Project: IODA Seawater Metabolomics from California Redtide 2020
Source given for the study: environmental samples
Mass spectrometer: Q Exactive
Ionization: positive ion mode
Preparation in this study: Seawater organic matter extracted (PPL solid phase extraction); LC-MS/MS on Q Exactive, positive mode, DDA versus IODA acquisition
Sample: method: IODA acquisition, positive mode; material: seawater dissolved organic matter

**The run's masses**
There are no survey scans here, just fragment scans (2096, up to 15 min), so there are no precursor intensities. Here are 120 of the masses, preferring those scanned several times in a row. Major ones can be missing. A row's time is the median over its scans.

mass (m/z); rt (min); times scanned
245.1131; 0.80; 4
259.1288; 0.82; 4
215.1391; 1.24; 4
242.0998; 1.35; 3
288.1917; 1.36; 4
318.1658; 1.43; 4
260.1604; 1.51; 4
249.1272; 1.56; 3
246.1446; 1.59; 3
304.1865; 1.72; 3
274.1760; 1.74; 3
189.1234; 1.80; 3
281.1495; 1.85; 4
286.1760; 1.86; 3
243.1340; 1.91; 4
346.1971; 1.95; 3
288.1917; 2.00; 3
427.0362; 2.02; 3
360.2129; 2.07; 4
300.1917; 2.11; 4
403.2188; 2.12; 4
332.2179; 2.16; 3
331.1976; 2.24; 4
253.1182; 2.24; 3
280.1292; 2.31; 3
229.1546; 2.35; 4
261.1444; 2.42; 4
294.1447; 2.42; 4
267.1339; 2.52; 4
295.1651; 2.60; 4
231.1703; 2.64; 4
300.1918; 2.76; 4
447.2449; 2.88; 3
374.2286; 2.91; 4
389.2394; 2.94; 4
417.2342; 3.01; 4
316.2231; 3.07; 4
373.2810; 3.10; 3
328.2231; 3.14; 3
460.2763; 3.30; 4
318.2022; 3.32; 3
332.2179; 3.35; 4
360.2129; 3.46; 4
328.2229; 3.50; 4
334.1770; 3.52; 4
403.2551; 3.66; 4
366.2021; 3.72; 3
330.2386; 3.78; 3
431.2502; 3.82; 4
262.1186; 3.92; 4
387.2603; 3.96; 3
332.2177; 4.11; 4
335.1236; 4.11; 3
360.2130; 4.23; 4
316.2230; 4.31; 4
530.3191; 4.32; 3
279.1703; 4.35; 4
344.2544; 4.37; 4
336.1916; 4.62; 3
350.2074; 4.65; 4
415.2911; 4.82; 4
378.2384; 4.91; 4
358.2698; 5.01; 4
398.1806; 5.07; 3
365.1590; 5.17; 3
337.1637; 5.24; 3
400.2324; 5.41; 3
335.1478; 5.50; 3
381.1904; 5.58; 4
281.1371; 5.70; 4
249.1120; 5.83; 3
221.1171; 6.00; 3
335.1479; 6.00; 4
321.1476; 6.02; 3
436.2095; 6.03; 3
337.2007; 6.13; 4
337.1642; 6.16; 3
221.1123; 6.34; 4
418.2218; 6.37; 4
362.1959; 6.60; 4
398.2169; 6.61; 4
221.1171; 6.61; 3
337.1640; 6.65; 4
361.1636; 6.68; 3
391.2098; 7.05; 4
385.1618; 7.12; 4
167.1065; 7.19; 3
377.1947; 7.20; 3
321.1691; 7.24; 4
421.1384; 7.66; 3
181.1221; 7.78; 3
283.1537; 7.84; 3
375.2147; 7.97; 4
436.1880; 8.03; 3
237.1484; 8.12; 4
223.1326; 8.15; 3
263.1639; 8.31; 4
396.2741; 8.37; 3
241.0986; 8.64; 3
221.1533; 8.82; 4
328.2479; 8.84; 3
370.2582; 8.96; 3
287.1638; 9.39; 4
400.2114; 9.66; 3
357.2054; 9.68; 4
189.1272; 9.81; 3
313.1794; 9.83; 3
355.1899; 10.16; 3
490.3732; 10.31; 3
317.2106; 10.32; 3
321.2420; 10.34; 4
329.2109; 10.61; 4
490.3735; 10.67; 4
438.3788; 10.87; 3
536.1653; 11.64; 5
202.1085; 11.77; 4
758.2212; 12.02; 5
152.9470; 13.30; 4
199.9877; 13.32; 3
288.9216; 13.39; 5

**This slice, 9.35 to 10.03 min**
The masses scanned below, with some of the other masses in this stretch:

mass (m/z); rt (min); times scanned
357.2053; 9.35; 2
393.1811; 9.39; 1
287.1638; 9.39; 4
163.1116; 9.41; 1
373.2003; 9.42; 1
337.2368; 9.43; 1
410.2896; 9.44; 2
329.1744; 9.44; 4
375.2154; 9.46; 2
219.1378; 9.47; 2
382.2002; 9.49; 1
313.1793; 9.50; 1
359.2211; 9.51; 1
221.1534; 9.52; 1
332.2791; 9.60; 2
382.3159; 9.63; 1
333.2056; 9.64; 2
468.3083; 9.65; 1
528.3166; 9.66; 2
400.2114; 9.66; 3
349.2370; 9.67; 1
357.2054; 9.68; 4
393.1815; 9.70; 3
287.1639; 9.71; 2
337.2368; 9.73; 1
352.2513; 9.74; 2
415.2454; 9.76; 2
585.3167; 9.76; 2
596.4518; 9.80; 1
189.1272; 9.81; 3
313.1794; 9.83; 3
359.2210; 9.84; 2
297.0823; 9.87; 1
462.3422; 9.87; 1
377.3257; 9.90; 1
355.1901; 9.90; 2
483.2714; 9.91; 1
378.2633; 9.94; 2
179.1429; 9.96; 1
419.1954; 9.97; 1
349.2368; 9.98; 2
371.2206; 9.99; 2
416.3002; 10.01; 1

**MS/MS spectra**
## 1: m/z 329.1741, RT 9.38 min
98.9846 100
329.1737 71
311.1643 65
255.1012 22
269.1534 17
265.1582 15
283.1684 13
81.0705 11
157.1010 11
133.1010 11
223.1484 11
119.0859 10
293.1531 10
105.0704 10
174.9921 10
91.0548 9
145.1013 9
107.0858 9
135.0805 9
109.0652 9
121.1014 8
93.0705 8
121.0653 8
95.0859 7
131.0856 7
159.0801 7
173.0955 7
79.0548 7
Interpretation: Precursor loses H2O to 311.1643, CH2O2 to 283.1684, C2H4O2 to 269.1534, CH2O2 + H2O to 265.1582. The ion is C20H25O4+.

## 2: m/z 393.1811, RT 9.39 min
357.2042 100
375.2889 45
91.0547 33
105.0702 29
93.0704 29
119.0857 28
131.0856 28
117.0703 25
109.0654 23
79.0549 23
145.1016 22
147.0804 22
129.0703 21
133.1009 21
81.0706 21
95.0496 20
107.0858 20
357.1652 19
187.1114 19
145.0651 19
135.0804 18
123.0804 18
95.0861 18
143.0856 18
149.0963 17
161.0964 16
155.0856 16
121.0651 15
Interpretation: Precursor loses HCl to 357.2042. Small ions: 131.0856 C10H11+, 119.0857 C9H11+, 105.0702 C8H9+, 93.0704 C7H9+, 91.0547 C7H7+. Formula: undetermined. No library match.

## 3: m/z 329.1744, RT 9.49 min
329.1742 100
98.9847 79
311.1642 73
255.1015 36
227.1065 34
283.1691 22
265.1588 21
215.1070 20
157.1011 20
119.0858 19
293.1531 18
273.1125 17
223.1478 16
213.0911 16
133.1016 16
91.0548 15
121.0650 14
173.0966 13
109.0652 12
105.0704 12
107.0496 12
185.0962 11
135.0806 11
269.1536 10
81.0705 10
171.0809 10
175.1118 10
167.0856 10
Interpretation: Precursor loses H2O to 311.1642, 2 H2O to 293.1531, CH2O2 to 283.1691, CH2O2 + H2O to 265.1588. The ion is C20H25O4+.

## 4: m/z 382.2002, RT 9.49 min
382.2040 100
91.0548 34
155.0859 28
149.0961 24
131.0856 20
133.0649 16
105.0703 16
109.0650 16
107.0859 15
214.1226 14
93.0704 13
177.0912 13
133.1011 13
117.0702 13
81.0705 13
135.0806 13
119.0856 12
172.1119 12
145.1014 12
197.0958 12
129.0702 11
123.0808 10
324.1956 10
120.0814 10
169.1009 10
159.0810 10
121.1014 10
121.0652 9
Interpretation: Small ions: 155.0859 C12H11+, 149.0961 C10H13O+, 131.0856 C10H11+, 105.0703 C8H9+, 91.0548 C7H7+. Formula candidates: C23H28NO4+, score 0.49. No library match.

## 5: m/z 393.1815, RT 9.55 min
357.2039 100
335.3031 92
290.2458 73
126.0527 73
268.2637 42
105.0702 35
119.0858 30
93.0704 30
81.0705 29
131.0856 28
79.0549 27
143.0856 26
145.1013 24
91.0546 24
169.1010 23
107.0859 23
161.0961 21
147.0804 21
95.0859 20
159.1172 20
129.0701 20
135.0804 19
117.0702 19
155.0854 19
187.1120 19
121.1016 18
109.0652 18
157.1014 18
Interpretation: Small ions: 131.0856 C10H11+, 119.0858 C9H11+, 105.0702 C8H9+, 93.0704 C7H9+, 81.0705 C6H9+. Formula: undetermined. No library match.

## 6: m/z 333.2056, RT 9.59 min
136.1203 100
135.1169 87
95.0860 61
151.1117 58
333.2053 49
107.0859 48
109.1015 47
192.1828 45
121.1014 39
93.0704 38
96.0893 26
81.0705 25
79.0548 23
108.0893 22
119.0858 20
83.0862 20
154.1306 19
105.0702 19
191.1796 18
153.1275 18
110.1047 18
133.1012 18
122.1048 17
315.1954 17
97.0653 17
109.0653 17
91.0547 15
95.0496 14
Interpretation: Precursor loses H2O to 315.1954. C20H29O4+; most likely C20H28O4 as [M+H]+. No structure assigned.

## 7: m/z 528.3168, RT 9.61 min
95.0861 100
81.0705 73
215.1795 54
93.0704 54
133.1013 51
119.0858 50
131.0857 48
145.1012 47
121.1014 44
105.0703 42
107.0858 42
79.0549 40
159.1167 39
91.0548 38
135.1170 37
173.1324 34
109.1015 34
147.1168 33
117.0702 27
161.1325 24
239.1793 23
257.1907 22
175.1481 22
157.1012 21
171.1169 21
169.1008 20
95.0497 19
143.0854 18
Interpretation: Best ion formula, uncertain: C27H46NO9+.

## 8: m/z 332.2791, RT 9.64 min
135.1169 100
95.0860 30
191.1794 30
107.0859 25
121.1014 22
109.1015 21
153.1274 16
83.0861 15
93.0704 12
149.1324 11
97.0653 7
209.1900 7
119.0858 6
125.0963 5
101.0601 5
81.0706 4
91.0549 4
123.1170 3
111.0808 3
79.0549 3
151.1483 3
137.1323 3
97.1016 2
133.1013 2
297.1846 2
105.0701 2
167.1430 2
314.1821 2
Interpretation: C18H38NO4+; most likely C18H34O4 as [M+NH4]+. No structure assigned.
Possible structures for C18H34O4 [M+NH4]+ (probability): CC(C)CC(C)(C#CC(C)(CC(C)C)OCCO)OCCO, p=0.29; other, p=0.71

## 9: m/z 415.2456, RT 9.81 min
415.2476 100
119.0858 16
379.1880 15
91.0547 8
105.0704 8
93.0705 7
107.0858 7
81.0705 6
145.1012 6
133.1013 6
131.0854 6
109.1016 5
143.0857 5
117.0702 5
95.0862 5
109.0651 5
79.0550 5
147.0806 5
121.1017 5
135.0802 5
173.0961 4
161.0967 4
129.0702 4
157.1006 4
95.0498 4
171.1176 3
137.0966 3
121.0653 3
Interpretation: C23H36NaO5+; most likely C23H36O5 as [M+Na]+. No structure assigned.

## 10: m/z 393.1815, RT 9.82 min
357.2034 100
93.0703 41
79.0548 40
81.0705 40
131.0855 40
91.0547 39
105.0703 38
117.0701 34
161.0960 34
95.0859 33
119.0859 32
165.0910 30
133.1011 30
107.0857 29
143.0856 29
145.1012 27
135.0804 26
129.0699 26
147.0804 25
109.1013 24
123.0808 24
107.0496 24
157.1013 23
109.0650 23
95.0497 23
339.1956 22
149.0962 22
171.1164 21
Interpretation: Small ions: 131.0855 C10H11+, 93.0703 C7H9+, 91.0547 C7H7+, 81.0705 C6H9+, 79.0548 C6H7+. Formula: undetermined. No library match.

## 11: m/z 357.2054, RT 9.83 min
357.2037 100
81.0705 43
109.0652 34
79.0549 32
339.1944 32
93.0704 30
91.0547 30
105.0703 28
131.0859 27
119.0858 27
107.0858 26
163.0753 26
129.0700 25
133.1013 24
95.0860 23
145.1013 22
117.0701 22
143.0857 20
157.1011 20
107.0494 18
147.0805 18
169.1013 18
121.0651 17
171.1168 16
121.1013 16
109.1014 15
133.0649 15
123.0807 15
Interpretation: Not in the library, but it fragments like Plomestane (C#CCC12CCC(=O)C=C1CCC1C3CCC(=O)C3(C)CCC12) offset by +46.0055 = +CH2O2. Formula C22H28O4, [M+H]+. The link is tentative.

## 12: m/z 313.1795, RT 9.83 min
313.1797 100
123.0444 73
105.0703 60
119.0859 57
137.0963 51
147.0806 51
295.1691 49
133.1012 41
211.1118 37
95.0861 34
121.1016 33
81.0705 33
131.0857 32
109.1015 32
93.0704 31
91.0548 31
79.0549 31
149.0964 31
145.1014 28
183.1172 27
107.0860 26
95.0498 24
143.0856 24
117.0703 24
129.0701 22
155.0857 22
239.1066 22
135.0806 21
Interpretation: The ion is C20H25O3+.

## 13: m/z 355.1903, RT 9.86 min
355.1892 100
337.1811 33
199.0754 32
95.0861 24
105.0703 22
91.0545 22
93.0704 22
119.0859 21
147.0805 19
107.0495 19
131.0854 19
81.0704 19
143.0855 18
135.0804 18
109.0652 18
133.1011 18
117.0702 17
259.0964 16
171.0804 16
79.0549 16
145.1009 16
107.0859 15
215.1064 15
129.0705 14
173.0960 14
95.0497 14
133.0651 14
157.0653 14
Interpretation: The ion is C22H27O4+.

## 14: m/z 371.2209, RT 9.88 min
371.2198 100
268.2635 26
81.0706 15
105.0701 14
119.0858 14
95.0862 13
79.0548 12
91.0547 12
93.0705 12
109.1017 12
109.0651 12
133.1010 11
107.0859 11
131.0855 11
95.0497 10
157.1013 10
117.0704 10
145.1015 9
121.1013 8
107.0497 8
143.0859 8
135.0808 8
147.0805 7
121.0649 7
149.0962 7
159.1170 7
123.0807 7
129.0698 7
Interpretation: Small ions: 119.0858 C9H11+, 105.0701 C8H9+, 95.0862 C7H11+, 81.0706 C6H9+, 79.0548 C6H7+. Formula: undetermined. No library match.

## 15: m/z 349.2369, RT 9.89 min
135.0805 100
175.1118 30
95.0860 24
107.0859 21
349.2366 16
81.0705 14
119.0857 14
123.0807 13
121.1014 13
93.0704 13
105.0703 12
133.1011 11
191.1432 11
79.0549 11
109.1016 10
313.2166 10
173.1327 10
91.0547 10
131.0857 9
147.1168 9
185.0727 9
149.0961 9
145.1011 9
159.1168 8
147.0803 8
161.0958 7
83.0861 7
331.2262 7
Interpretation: C21H33O4+; most likely C21H32O4 as [M+H]+. No structure assigned.

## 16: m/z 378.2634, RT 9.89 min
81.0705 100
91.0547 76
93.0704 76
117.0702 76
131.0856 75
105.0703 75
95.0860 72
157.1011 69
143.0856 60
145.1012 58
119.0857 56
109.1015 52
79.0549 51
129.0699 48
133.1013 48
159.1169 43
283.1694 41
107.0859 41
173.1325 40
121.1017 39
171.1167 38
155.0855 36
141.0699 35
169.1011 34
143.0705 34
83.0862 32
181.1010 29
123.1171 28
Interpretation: The ion is C22H36NO4+.

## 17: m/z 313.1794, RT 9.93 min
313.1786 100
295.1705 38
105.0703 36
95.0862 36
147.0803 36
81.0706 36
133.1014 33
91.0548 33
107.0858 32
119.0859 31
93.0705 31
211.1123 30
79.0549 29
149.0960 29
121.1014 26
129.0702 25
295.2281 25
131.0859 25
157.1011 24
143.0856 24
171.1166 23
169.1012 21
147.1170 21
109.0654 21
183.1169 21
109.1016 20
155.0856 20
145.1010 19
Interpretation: The ion is C20H25O3+.

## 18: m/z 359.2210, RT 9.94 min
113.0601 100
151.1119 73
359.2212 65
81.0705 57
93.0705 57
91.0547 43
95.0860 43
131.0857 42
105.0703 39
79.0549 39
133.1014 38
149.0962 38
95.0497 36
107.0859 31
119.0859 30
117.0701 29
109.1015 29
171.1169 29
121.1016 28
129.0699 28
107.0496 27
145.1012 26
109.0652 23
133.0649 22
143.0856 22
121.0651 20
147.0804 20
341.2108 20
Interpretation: C22H31O4+; most likely C22H30O4 as [M+H]+. No structure assigned.
Possible structures for C22H30O4 [M+H]+ (probability): Canrenoic acid, CC12CCC(=O)C=C1C=CC1C2CCC2(C)C1CCC2(O)CCC(=O)O, p=0.23; 13-epi-13-J4-NeuroP, CCC1C(=O)C=CC1C=CC(O)CC=CCC=CCC=CCCC(=O)O, p=0.04; other, p=0.73

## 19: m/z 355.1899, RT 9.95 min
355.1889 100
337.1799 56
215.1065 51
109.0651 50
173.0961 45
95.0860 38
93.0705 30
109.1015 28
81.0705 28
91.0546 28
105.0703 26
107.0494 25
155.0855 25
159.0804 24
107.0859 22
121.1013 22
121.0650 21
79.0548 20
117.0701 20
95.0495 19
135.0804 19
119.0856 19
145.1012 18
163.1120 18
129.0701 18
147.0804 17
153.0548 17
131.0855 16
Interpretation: The ion is C22H27O4+.

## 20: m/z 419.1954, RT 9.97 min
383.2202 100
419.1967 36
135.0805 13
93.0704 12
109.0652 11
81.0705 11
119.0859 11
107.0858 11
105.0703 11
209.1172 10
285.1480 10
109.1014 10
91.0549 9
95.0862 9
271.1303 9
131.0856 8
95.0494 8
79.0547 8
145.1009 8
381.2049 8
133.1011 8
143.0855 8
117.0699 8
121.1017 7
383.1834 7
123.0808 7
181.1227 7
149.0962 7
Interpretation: Precursor loses HCl to 383.2202. C22H33ClNaO4+; most likely C22H33ClO4 as [M+Na]+. No structure assigned.

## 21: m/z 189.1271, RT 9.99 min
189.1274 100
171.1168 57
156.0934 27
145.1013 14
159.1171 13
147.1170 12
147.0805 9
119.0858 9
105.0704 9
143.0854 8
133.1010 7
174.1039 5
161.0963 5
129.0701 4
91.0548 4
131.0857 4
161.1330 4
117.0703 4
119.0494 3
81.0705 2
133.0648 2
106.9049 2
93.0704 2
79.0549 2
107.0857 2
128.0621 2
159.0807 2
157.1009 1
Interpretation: The ion is C13H17O+.

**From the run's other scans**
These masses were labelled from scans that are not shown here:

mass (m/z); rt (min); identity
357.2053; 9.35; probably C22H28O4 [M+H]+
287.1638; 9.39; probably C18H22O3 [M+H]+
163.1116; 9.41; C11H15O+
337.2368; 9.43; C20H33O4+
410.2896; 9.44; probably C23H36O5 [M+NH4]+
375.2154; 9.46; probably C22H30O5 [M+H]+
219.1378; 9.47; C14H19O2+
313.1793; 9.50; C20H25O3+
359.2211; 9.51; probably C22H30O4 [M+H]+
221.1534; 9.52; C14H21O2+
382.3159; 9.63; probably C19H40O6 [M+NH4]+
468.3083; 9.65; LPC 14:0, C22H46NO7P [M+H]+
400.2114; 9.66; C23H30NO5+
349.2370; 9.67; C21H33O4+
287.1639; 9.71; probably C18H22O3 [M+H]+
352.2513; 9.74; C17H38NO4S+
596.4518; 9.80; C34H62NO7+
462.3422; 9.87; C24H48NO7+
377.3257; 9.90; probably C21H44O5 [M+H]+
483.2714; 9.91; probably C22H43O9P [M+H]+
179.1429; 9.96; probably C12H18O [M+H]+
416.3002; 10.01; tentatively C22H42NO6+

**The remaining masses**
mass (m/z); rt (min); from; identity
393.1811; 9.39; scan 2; unknown
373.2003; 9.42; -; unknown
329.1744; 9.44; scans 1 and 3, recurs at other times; C20H25O4+ (perhaps background, or a peak's tail)
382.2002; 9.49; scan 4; unknown
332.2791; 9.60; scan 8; probably C18H34O4 [M+NH4]+
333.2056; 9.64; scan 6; probably C20H28O4 [M+H]+
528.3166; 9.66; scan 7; tentatively C27H46NO9+
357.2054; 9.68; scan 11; probably C22H28O4 [M+H]+
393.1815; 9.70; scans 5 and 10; unknown
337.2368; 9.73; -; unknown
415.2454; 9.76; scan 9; probably C23H36O5 [M+Na]+
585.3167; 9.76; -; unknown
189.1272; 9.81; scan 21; C13H17O+
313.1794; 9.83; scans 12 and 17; C20H25O3+
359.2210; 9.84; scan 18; probably C22H30O4 [M+H]+
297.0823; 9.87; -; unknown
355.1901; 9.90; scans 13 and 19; C22H27O4+
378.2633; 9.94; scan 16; C22H36NO4+
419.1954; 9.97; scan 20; probably C22H33ClO4 [M+Na]+
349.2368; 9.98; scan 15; probably C21H32O4 [M+H]+
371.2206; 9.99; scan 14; unknown